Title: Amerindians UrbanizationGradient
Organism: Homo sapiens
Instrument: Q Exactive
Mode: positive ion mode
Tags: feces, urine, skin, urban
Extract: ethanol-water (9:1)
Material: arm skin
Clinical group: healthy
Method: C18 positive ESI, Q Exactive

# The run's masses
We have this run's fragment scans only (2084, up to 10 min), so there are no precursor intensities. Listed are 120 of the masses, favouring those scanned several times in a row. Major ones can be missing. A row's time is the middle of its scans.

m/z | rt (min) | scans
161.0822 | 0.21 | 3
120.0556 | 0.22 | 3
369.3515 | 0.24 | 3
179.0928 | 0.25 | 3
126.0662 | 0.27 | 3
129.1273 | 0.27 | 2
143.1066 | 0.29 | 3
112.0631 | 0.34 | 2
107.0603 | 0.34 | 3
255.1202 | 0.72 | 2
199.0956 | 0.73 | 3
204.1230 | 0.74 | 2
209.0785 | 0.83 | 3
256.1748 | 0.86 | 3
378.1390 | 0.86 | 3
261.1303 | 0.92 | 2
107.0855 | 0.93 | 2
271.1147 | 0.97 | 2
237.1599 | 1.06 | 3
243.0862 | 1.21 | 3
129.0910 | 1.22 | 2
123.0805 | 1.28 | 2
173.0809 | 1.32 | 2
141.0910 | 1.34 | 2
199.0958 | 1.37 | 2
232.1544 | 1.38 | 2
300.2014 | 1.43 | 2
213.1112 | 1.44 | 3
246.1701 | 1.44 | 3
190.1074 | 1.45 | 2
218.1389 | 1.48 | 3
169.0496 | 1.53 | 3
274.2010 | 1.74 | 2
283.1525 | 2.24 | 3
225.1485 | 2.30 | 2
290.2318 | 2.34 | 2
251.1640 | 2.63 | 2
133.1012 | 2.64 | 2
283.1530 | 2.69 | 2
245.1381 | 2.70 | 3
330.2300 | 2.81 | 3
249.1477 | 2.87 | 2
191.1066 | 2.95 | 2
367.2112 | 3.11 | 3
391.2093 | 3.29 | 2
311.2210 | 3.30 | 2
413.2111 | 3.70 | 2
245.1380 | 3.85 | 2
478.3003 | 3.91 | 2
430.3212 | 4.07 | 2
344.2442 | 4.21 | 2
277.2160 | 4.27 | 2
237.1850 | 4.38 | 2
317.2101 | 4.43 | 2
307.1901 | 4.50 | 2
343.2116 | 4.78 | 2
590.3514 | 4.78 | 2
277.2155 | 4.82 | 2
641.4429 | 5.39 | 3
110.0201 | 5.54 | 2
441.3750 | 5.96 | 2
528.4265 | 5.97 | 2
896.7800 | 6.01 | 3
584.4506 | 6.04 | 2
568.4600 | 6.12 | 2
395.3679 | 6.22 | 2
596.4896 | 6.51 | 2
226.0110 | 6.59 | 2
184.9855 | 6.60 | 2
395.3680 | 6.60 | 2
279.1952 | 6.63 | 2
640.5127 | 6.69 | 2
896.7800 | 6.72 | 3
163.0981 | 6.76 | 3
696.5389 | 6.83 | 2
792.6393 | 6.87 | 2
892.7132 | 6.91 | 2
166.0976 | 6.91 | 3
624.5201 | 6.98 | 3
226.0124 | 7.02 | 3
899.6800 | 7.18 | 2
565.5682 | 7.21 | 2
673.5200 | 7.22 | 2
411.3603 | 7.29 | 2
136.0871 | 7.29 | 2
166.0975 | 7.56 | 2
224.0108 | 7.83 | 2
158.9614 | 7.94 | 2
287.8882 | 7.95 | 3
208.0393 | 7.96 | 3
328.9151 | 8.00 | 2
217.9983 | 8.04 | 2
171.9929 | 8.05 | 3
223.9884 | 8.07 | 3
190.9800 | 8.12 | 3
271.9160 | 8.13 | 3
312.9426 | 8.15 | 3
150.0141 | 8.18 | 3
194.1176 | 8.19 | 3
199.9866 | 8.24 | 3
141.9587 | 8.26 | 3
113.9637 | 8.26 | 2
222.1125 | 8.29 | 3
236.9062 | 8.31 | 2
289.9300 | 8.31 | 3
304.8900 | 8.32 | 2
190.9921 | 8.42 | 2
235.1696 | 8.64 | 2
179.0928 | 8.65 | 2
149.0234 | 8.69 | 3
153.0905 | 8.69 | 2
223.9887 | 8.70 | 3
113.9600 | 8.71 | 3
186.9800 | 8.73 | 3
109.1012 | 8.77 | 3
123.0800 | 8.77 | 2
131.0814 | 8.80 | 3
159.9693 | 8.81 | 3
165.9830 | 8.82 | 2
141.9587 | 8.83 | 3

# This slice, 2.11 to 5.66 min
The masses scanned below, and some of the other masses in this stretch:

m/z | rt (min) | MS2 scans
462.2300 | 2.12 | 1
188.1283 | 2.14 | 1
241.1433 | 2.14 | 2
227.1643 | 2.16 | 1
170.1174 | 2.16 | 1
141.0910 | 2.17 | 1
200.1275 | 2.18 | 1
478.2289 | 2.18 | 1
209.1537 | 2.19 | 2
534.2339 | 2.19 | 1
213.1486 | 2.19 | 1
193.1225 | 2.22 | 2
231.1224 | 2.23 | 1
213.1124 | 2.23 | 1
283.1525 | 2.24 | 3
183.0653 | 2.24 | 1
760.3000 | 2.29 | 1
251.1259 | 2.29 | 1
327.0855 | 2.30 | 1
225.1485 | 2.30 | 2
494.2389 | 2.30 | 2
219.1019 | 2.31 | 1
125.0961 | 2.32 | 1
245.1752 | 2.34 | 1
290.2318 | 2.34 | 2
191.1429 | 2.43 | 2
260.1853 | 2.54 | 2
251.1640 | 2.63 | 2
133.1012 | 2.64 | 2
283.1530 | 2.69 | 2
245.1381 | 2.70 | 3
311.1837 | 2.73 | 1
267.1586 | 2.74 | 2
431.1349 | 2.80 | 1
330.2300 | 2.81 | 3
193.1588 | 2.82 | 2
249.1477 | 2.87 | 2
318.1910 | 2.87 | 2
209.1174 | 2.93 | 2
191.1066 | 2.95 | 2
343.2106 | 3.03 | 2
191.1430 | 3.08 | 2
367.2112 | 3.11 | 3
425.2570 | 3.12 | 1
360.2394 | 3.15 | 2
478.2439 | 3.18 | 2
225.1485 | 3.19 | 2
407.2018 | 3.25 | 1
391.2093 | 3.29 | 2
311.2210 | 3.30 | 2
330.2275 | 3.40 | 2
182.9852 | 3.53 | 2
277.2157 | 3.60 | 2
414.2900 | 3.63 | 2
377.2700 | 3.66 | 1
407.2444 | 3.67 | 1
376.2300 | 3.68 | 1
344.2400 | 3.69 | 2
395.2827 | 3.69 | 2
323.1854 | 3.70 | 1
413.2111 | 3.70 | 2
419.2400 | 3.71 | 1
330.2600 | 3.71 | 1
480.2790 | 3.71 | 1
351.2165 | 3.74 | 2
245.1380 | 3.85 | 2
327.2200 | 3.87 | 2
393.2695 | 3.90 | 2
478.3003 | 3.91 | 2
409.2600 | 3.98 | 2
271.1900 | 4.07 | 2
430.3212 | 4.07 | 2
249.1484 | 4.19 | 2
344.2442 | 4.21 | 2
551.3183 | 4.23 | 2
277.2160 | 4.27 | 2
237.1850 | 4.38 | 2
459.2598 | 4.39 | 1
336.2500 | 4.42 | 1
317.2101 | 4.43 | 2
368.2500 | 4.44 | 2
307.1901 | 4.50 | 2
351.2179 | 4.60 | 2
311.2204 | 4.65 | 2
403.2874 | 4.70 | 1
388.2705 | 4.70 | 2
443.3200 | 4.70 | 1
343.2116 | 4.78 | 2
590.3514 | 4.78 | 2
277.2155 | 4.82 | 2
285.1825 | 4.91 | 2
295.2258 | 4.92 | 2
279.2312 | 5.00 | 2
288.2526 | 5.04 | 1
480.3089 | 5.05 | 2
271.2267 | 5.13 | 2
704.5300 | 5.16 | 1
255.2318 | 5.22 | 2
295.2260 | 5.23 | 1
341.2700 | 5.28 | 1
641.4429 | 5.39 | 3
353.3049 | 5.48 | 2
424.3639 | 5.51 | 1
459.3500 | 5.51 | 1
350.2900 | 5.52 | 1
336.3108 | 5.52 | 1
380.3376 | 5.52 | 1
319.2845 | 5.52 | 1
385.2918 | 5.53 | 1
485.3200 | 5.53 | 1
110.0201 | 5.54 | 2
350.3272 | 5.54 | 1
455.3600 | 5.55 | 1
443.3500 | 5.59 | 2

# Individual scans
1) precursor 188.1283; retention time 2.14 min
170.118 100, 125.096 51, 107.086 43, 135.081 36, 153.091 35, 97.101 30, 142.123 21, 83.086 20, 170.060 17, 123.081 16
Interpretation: [M+H]+ of C9H17NO3; best candidate, uncertain: 9-amino-9-oxononanoic acid, NC(=O)CCCCCCCC(=O)O.
Peaks: 170.118 C9H16NO2+; 153.091 C9H13O2+; 142.123 C8H16NO+; 107.086 C8H11+; 97.101 C7H13+; 83.086 C6H11+
Candidates for C9H17NO3 [M+H]+, with the chance of each: 9-amino-9-oxononanoic acid, NC(=O)CCCCCCCC(=O)O 51%; 8-amino-7-oxononanoic acid, CC(N)C(=O)CCCCCC(=O)O 7%; 8-amino-2-methyl-8-oxooctanoic acid, CC(CCCCCC(N)=O)C(=O)O 5%; something else 37%

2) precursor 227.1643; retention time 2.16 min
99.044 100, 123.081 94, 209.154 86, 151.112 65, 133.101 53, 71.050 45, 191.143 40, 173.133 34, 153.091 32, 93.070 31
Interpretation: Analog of 7-methylidene-10-oxo-4-propan-2-ylundec-5-enoic acid (C=C(C=CC(CCC(=O)O)C(C)C)CCC(C)=O); mass difference -26.0157, -C2H2. That gives C13H22O3 ([M+H]+). Treat the relationship as a lead only.
Peaks: 209.154 C13H21O2+; 191.143 C13H19O+; 173.133 C13H17+; 153.091 C9H13O2+; 151.112 C10H15O+; 99.044 C5H7O2+; 93.070 C7H9+; 71.050 C4H7O+

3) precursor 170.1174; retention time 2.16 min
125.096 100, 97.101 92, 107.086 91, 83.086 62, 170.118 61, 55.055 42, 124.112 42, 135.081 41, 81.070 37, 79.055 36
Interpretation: Comes out with scan 1, and together they fit one molecule, C9H17NO3, as [M+H]+ there and [M+H-H2O]+ here. The ion is then C9H16NO2+.
Peaks: 170.118 C9H16NO2+ precursor; 124.112 C8H14N+; 107.086 C8H11+; 97.101 C7H13+; 83.086 C6H11+; 81.070 C6H9+; 79.055 C6H7+; 55.055 C4H7+

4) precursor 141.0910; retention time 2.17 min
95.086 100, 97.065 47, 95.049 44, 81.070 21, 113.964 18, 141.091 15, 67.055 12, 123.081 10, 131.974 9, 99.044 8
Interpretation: Composition C8H13O2+; not identified further.
Peaks: 141.091 C8H13O2+ precursor; 99.044 C5H7O2+; 97.065 C6H9O+; 95.086 C7H11+; 95.049 C6H7O+; 81.070 C6H9+; 67.055 C5H7+

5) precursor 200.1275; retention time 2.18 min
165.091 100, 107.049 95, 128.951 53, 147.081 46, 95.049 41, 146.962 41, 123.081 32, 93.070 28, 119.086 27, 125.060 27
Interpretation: Likely formula C10H14O3 ([M+NH4]+, ion C10H18NO3+).
Peaks: 165.091 C10H13O2+; 147.081 C10H11O+; 125.060 C7H9O2+; 119.086 C9H11+; 107.049 C7H7O+; 95.049 C6H7O+; 93.070 C7H9+

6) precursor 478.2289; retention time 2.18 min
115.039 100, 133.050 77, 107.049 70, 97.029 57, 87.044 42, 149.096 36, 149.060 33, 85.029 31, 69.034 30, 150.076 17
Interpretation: [M+NH4]+ of C21H32O11; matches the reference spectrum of CC(CCc1ccc(O)cc1)OC1OC(COC2OCC(O)(CO)C2O)C(O)C(O)C1O. A positional isomer or stereoisomer could give the same spectrum. Belongs to Fatty Acyls.
Peaks: 150.076 C5H12NO4+; 149.096 C10H13O+; 149.060 C9H9O2+; 133.050 C5H9O4+; 115.039 C5H7O3+; 107.049 C7H7O+; 97.029 C5H5O2+; 87.044 C4H7O2+; 85.029 C4H5O2+; 69.034 C4H5O+

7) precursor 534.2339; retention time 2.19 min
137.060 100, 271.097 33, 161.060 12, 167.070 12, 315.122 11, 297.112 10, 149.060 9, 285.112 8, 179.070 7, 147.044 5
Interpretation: Likely formula C27H32O10 ([M+NH4]+, ion C27H36NO10+). Likely class: Dibenzylbutane lignans.
Peaks: 315.122 C18H19O5+; 297.112 C18H17O4+; 285.112 C17H17O4+; 271.097 C16H15O4+; 179.070 C10H11O3+; 167.070 C9H11O3+; 161.060 C10H9O2+; 149.060 C9H9O2+; 147.044 C9H7O2+; 137.060 C8H9O2+
Candidates for C27H32O10 [M+NH4]+, with the chance of each: COc1cc(C(O)C(CO)Oc2ccc(C(O)C(CO)c3ccc(O)c(OC)c3)cc2OC)ccc1O 44%; COc1cc(C(O)C(CO)Oc2ccc(C(O)C(CO)Oc3ccccc3OC)cc2OC)ccc1O 6%; something else 50%

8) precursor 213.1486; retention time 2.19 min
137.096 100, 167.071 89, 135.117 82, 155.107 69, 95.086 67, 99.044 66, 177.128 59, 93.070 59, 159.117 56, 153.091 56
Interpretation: Likely formula C12H20O3 ([M+H]+, ion C12H21O3+).
Peaks: 177.128 C12H17O+; 159.117 C12H15+; 155.107 C9H15O2+; 153.091 C9H13O2+; 137.096 C9H13O+; 135.117 C10H15+; 99.044 C5H7O2+; 95.086 C7H11+; 93.070 C7H9+

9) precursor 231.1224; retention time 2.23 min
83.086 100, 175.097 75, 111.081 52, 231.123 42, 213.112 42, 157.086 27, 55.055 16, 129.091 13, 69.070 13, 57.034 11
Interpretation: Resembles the [M+H]+ spectrum of Suberyl glycine (O=C(O)CCCCCCC(O)=NCC(=O)O, m/z 232.1179); the precursor differs by +CH -N. Formula C11H18O5, [M+H]+. Treat the relationship as a lead only.
Peaks: 231.123 C11H19O5+ precursor; 213.112 C11H17O4+; 175.097 C8H15O4+; 157.086 C8H13O3+; 129.091 C7H13O2+; 111.081 C7H11O+; 83.086 C6H11+; 69.070 C5H9+; 55.055 C4H7+

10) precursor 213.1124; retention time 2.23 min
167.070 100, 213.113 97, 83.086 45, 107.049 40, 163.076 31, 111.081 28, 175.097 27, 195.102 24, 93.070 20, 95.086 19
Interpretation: Elutes with scan 9, and the two masses fit one molecule, C11H18O5, as [M+H]+ there and [M+H-H2O]+ here. That would make the ion C11H17O4+.
Peaks: 213.113 C11H17O4+ precursor; 195.102 C11H15O3+; 175.097 C8H15O4+; 167.070 C9H11O3+; 163.076 C10H11O2+; 111.081 C7H11O+; 107.049 C7H7O+; 95.086 C7H11+; 93.070 C7H9+; 83.086 C6H11+

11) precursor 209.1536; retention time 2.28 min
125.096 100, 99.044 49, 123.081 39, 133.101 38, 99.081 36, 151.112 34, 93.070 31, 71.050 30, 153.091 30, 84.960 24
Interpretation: Composition C13H21O2+; not identified further.
Peaks: 153.091 C9H13O2+; 151.112 C10H15O+; 99.081 C6H11O+; 99.044 C5H7O2+; 93.070 C7H9+; 71.050 C4H7O+

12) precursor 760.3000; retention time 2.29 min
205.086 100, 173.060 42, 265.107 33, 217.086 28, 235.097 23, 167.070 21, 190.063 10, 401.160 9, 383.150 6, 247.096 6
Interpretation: [M+NH4]+, C34H46O18, COc1cc(C2OCC3C(c4cc(OC)c(OC5OC(CO)C(O)C(O)C5O)c(OC)c4)OCC23)cc(OC)c1OC1OC(CO)C(O)C(O)C1O, Eleutheroside E [level 2] A positional isomer or stereoisomer could give the same spectrum. Class: Lignans, neolignans and related compounds / Lignan glycosides.
Peaks: 401.160 C22H25O7+; 383.150 C22H23O6+; 265.107 C14H17O5+; 247.096 C14H15O4+; 235.097 C13H15O4+; 217.086 C13H13O3+; 205.086 C12H13O3+; 173.060 C11H9O2+; 167.070 C9H11O3+

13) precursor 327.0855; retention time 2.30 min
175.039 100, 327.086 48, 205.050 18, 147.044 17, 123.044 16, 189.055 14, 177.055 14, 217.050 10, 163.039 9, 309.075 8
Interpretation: Composition C18H15O6+; not identified further. Likely class: Flavonoids.
Peaks: 327.086 C18H15O6+ precursor; 309.075 C18H13O5+; 217.050 C12H9O4+; 205.050 C11H9O4+; 189.055 C11H9O3+; 177.055 C10H9O3+; 175.039 C10H7O3+; 163.039 C9H7O3+; 147.044 C9H7O2+; 123.044 C7H7O2+

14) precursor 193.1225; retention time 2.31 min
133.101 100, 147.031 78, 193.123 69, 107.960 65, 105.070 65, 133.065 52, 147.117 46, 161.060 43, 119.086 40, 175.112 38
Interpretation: Composition C12H17O2+; not identified further.
Peaks: 193.123 C12H17O2+ precursor; 175.112 C12H15O+; 147.117 C11H15+; 133.065 C9H9O+; 119.086 C9H11+; 105.070 C8H9+

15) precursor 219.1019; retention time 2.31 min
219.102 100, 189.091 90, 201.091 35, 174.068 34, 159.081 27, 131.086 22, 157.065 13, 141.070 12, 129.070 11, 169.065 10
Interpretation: Composition C13H15O3+; not identified further.
Peaks: 219.102 C13H15O3+ precursor; 201.091 C13H13O2+; 189.091 C12H13O2+; 174.068 C11H10O2+•; 169.065 C12H9O+; 159.081 C11H11O+; 157.065 C11H9O+; 141.070 C11H9+; 131.086 C10H11+; 129.070 C10H9+

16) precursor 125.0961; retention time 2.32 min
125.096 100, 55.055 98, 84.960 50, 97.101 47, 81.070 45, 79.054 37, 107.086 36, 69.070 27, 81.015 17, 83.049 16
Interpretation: Composition C8H13O+; not identified further. Possibly formed in the source.
Peaks: 107.086 C8H11+; 97.101 C7H13+; 83.049 C5H7O+; 81.070 C6H9+; 79.054 C6H7+; 69.070 C5H9+; 55.055 C4H7+

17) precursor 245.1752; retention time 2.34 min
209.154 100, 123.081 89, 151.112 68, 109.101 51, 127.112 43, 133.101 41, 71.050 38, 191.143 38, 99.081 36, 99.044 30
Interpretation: Likely formula C13H24O4 ([M+H]+, ion C13H25O4+).
Peaks: 209.154 C13H21O2+; 191.143 C13H19O+; 151.112 C10H15O+; 127.112 C8H15O+; 109.101 C8H13+; 99.081 C6H11O+; 99.044 C5H7O2+; 71.050 C4H7O+

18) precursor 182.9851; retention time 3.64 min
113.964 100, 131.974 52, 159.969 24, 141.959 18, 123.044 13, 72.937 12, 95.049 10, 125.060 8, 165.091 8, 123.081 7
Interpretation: Reads as iron adduct ion (FeC5H7N2O2+). This scan alone may not settle the call.

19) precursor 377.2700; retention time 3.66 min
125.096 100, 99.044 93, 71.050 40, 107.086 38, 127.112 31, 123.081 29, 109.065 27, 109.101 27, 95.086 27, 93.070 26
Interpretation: Tentative composition C23H37O4+. This scan alone may not settle the call.
Peaks: 127.112 C8H15O+; 109.101 C8H13+; 109.065 C7H9O+; 107.086 C8H11+; 99.044 C5H7O2+; 95.086 C7H11+; 93.070 C7H9+; 71.050 C4H7O+

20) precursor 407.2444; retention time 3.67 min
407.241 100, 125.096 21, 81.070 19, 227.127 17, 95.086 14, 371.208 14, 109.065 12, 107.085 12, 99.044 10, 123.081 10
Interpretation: Candidate ion formulas, none certain: C23H35O6+, score 0.54. The first would be C23H34O6 as [M+H]+. If C23H35O6+: assigned ions: 227.127 C12H19O4+, 109.065 C7H9O+, 107.085 C8H11+, 99.044 C5H7O2+, 95.086 C7H11+, 81.070 C6H9+. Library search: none. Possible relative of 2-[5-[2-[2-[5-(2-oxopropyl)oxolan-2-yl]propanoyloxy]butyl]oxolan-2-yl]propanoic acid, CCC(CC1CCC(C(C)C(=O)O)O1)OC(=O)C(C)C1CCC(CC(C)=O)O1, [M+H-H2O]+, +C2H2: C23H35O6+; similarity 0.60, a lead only.

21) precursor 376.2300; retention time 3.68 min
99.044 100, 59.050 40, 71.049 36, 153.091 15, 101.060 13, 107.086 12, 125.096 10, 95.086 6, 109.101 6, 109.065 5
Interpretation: Candidate ion formulas, none certain: C16H35NNaO7+, score 0.61; C22H34NO2S+, score 0.38. The first would be C16H35NO7 as [M+Na]+. If C16H35NNaO7+: fragments: 153.091 C9H13O2+, 109.101 C8H13+, 109.065 C7H9O+, 107.086 C8H11+, 101.060 C5H9O2+, 99.044 C5H7O2+, 95.086 C7H11+, 71.049 C4H7O+, 59.050 C3H7O+. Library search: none.

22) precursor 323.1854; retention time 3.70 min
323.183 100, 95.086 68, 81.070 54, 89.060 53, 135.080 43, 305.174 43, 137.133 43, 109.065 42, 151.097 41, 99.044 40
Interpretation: Composition C18H27O5+; not identified further. This scan alone may not settle the call.
Peaks: 323.183 C18H27O5+ precursor; 305.174 C18H25O4+; 151.097 C6H15O4+; 137.133 C10H17+; 109.065 C7H9O+; 99.044 C5H7O2+; 95.086 C7H11+; 81.070 C6H9+

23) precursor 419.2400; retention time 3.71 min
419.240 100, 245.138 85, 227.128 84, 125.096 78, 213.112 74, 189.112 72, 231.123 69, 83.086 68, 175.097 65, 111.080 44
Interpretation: Low-mass fragments fit 83.086 C6H11+. Candidate ion formulas, none certain: C19H35N2O8+, score 0.10. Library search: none.

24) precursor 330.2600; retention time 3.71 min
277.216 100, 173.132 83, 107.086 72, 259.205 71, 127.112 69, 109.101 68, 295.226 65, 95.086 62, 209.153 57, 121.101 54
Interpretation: Low-mass fragments fit 109.101 C8H13+, 107.086 C8H11+, 95.086 C7H11+. No confident formula. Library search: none.

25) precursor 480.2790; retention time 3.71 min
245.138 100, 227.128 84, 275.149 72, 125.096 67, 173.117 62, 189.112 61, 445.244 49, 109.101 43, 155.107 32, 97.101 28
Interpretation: Tentative composition C22H42NO10+.
Peaks: 445.244 C22H37O9+; 275.149 C13H23O6+; 245.138 C12H21O5+; 227.128 C12H19O4+; 189.112 C9H17O4+; 173.117 C9H17O3+; 155.107 C9H15O2+; 109.101 C8H13+; 97.101 C7H13+

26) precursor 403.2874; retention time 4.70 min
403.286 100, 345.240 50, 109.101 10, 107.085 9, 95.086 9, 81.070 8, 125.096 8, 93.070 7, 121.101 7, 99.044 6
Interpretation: Low-mass fragments fit 109.101 C8H13+, 107.085 C8H11+, 99.044 C5H7O2+, 95.086 C7H11+, 93.070 C7H9+, 81.070 C6H9+. No confident formula. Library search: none.

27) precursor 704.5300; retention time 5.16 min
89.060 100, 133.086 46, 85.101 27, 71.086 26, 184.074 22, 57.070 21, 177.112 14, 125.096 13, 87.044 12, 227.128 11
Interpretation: Tentative composition C36H75NNaO10+. Another ion of the same compound would help confirm this.
Peaks: 227.128 C12H19O4+; 87.044 C4H7O2+; 85.101 C6H13+; 71.086 C5H11+; 57.070 C4H9+

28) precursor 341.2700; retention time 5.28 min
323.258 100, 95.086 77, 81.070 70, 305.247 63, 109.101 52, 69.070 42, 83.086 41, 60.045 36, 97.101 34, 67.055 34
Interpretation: Composition C20H37O4+; not identified further.
Peaks: 323.258 C20H35O3+; 305.247 C20H33O2+; 109.101 C8H13+; 97.101 C7H13+; 95.086 C7H11+; 83.086 C6H11+; 81.070 C6H9+; 69.070 C5H9+; 67.055 C5H7+

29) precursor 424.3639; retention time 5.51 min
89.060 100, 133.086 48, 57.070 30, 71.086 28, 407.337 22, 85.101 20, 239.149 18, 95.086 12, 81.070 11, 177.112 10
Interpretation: Tentatively Laureth-5, CCCCCCCCCCCCOCCOCCOCCOCCOCCO or a related isomer (C22H46O6, [M+NH4]+). Likely class: Organooxygen compounds.
Peaks: 407.337 C22H47O6+; 239.149 C10H23O6+; 95.086 C7H11+; 85.101 C6H13+; 81.070 C6H9+; 71.086 C5H11+; 57.070 C4H9+

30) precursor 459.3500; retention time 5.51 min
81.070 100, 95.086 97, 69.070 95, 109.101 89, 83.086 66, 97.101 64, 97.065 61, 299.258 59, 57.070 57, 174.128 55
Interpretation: Candidate ion formulas, none certain: C26H51O4S+, score 0.51. The first would be C26H50O4S as [M+H]+. If C26H51O4S+: fragments: 299.258 C18H35O3+, 109.101 C8H13+, 97.101 C7H13+, 97.065 C6H9O+, 95.086 C7H11+, 83.086 C6H11+, 81.070 C6H9+, 69.070 C5H9+, 57.070 C4H9+. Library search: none.

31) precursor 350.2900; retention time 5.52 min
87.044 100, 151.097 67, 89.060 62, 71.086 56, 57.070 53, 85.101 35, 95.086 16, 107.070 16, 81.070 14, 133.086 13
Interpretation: Likely formula C18H36O5 ([M+NH4]+, ion C18H40NO5+).
Peaks: 151.097 C6H15O4+; 107.070 C4H11O3+; 95.086 C7H11+; 87.044 C4H7O2+; 85.101 C6H13+; 81.070 C6H9+; 71.086 C5H11+; 57.070 C4H9+
Candidates for C18H36O5 [M+NH4]+, with the chance of each: 4-[2-(2-decoxyethoxy)ethoxy]butanoic acid, CCCCCCCCCCOCCOCCOCCCC(=O)O 20%; something else 80%

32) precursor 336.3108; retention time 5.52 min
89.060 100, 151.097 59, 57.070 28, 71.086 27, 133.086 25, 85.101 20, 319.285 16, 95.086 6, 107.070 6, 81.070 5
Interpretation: Likely Triethylene Glycol Monododecyl Ether, CCCCCCCCCCCCOCCOCCOCCO or a close isomer (C18H38O4, [M+NH4]+). Likely class: Organooxygen compounds.
Peaks: 319.285 C18H39O4+; 151.097 C6H15O4+; 107.070 C4H11O3+; 95.086 C7H11+; 85.101 C6H13+; 81.070 C6H9+; 71.086 C5H11+; 57.070 C4H9+

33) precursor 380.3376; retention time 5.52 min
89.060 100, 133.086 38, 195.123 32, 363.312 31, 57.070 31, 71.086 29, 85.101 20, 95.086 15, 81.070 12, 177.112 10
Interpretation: Tentatively 3,6,9,12-Tetraoxatetracosan-1-ol, CCCCCCCCCCCCOCCOCCOCCOCCO or a related isomer (C20H42O5, [M+NH4]+).
Peaks: 363.312 C20H43O5+; 195.123 C8H19O5+; 95.086 C7H11+; 85.101 C6H13+; 81.070 C6H9+; 71.086 C5H11+; 57.070 C4H9+

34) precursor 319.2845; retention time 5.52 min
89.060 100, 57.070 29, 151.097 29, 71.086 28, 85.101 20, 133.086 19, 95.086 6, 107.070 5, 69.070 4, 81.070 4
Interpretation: Comes out with scan 32, and the two masses fit one molecule, C18H38O4, as [M+NH4]+ there and [M+H]+ here. Putatively Triethylene Glycol Monododecyl Ether (C18H38O4, [M+H]+): CCCCCCCCCCCCOCCOCCOCCO The spectrum does not place double bonds or branches.
Peaks: 151.097 C6H15O4+; 107.070 C4H11O3+; 85.101 C6H13+; 71.086 C5H11+; 57.070 C4H9+

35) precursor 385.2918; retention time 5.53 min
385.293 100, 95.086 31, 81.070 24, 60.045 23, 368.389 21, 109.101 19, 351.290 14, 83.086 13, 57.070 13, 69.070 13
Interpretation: Comes out with scan 33, and the two masses fit one molecule, C20H42O5, as [M+NH4]+ there and [M+Na]+ here. Likely 3,6,9,12-Tetraoxatetracosan-1-ol, CCCCCCCCCCCCOCCOCCOCCOCCO or a close isomer (C20H42O5, [M+Na]+). Likely class: Organooxygen compounds. Another ion of the same compound would help confirm this.
Peaks: 385.293 C20H42NaO5+ precursor; 109.101 C8H13+; 95.086 C7H11+; 83.086 C6H11+; 81.070 C6H9+; 69.070 C5H9+; 57.070 C4H9+

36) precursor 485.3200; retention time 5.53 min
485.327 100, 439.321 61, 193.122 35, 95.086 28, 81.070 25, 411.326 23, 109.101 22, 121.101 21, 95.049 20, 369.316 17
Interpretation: Low-mass fragments fit 109.101 C8H13+, 95.086 C7H11+, 81.070 C6H9+. No confident formula. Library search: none.

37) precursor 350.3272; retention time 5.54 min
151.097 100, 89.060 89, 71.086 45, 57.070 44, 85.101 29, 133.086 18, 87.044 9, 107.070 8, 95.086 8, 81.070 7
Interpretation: Tentatively 2-[2-(2-tridecoxyethoxy)ethoxy]ethanol, CCCCCCCCCCCCCOCCOCCOCCO or a related isomer (C19H40O4, [M+NH4]+). Likely class: Organooxygen compounds.
Peaks: 151.097 C6H15O4+; 107.070 C4H11O3+; 95.086 C7H11+; 87.044 C4H7O2+; 85.101 C6H13+; 81.070 C6H9+; 71.086 C5H11+; 57.070 C4H9+

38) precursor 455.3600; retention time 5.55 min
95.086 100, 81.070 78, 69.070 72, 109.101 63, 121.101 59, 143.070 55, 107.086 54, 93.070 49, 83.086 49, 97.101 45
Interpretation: Tentative composition C23H51O8+. Another ion of the same compound would help confirm this.
Peaks: 143.070 C7H11O3+; 109.101 C8H13+; 107.086 C8H11+; 97.101 C7H13+; 95.086 C7H11+; 93.070 C7H9+; 83.086 C6H11+; 81.070 C6H9+; 69.070 C5H9+

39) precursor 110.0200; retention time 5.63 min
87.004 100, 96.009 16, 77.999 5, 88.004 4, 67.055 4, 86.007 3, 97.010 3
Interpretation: Reads as inorganic or metal-containing ion. This scan alone may not settle the call.

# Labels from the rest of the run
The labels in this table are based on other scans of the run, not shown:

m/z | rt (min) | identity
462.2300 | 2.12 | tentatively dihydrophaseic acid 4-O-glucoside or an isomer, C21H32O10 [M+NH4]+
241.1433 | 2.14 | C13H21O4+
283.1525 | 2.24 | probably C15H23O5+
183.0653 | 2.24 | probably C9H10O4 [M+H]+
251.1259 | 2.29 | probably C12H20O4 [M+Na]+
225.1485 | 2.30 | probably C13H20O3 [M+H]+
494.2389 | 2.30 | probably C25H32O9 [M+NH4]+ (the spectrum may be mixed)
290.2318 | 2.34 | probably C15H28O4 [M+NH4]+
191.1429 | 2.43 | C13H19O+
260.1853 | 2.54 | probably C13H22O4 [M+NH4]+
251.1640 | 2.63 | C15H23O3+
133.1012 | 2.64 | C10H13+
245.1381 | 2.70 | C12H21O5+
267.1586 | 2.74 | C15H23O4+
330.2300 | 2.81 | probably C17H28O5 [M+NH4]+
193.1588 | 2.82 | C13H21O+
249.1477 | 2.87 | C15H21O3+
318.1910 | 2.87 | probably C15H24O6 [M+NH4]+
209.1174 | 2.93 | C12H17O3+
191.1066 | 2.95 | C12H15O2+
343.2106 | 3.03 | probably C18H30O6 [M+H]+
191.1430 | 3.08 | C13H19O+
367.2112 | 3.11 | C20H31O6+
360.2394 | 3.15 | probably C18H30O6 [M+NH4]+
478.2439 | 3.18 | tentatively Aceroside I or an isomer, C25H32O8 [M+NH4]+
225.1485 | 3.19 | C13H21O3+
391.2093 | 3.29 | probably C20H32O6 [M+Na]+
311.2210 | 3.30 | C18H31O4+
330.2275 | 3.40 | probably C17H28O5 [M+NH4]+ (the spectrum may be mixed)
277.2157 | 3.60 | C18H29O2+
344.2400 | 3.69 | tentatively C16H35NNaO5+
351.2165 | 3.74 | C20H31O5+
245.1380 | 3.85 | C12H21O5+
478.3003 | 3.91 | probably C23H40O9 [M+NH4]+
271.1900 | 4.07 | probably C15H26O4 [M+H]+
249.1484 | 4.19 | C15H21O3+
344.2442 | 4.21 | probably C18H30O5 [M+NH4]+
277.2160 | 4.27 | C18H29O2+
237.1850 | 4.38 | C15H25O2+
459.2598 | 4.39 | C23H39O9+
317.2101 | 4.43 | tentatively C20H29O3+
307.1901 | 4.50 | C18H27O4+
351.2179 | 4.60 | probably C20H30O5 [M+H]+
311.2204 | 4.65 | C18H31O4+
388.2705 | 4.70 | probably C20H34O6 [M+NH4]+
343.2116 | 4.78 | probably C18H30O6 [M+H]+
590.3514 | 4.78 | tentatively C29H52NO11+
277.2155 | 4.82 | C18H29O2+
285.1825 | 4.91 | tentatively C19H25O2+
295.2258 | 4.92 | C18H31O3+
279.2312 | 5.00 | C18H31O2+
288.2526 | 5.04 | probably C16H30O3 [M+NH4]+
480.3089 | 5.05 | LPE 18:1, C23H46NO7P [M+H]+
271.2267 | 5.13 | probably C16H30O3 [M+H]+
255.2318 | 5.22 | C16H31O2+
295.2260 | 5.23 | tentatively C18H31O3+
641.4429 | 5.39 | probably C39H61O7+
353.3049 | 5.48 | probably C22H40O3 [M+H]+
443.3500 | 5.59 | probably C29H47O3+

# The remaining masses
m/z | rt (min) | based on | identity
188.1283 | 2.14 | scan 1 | tentatively 9-amino-9-oxononanoic acid, C9H17NO3 [M+H]+
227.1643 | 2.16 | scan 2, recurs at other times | probably C13H22O3 [M+H]+ (perhaps background, or a peak's tail)
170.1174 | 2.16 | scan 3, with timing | probably [M+H-H2O]+ of the molecule that gives 188.1283 (tentatively 9-amino-9-oxononanoic acid)
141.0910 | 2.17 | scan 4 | C8H13O2+
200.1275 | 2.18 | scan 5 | probably C10H14O3 [M+NH4]+
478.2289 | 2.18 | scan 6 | putatively CC(CCc1ccc(O)cc1)OC1OC(COC2OCC(O)(CO)C2O)C(O)C(O)C1O or an isomer, C21H32O11 [M+NH4]+
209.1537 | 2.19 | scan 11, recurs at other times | C13H21O2+ (perhaps background, or a peak's tail)
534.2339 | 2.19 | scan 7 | probably C27H32O10 [M+NH4]+
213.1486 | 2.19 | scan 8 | probably C12H20O3 [M+H]+
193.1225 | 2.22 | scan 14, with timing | probably [M+H-2H2O]+ of the molecule that gives 251.1259 (C12H20O4)
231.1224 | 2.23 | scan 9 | probably C11H18O5 [M+H]+
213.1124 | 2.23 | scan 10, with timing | probably [M+H-H2O]+ of the molecule that gives 231.1224 (C11H18O5)
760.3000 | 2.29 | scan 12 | putatively Eleutheroside E or an isomer, C34H46O18 [M+NH4]+
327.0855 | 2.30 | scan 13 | C18H15O6+
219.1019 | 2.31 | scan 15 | C13H15O3+
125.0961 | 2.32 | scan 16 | C8H13O+
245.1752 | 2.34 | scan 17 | probably C13H24O4 [M+H]+
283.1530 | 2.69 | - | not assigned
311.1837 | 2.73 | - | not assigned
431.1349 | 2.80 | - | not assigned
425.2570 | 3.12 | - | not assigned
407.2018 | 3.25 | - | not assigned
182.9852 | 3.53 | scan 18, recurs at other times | probably an iron adduct ion (perhaps background, or a peak's tail)
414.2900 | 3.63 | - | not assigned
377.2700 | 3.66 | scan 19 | tentatively C23H37O4+
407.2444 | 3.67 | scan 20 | not assigned
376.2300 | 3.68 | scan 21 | not assigned
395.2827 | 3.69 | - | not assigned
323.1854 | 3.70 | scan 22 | probably C18H27O5+
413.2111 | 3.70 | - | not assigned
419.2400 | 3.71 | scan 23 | not assigned
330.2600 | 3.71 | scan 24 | not assigned
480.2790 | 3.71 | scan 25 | tentatively C22H42NO10+
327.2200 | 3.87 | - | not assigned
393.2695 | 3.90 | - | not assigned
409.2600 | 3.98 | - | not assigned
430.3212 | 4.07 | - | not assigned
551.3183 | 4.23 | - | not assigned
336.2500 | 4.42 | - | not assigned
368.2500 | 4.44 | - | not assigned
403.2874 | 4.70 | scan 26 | not assigned
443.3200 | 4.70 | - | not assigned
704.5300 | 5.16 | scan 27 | tentatively C36H75NNaO10+
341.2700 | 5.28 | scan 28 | C20H37O4+
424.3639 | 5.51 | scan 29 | tentatively Laureth-5 or an isomer, C22H46O6 [M+NH4]+, usually a lab contaminant
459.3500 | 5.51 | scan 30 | not assigned
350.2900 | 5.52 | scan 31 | probably C18H36O5 [M+NH4]+
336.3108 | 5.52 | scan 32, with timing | probably [M+NH4]+ of the molecule that gives 319.2845 (putatively Triethylene Glycol Monododecyl Ether or an isomer), usually a lab contaminant
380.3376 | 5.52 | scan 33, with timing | probably [M+NH4]+ of the molecule that gives 385.2918 (likely 3,6,9,12-Tetraoxatetracosan-1-ol or an isomer), usually a lab contaminant
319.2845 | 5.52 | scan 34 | putatively Triethylene Glycol Monododecyl Ether or an isomer, C18H38O4 [M+H]+, usually a lab contaminant
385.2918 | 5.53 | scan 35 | likely 3,6,9,12-Tetraoxatetracosan-1-ol or an isomer, C20H42O5 [M+Na]+, usually a lab contaminant
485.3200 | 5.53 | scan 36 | not assigned
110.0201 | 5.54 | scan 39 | probably an inorganic or metal-containing ion
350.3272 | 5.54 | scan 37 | tentatively 2-[2-(2-tridecoxyethoxy)ethoxy]ethanol or an isomer, C19H40O4 [M+NH4]+, usually a lab contaminant
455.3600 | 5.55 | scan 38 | tentatively C23H51O8+

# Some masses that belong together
- At 2.14 min, 2 masses probably come from one molecule, tentatively 9-amino-9-oxononanoic acid (C9H17NO3): 188.1283 [M+H]+ and 170.1174 [M+H-H2O]+.
- At 2.23 min, 2 masses probably come from one molecule, C11H18O5: 231.1224 [M+H]+ and 213.1124 [M+H-H2O]+.
- At 2.29 min, 2 masses probably come from one molecule, C12H20O4: 251.1259 [M+Na]+ and 193.1225 [M+H-2H2O]+.
- At 5.52 min, 2 masses probably come from one molecule, putatively Triethylene Glycol Monododecyl Ether or an isomer (C18H38O4), usually a lab contaminant: 319.2845 [M+H]+ and 336.3108 [M+NH4]+.
- At 5.53 min, 2 masses probably come from one molecule, likely 3,6,9,12-Tetraoxatetracosan-1-ol or an isomer (C20H42O5), usually a lab contaminant: 385.2918 [M+Na]+ and 380.3376 [M+NH4]+.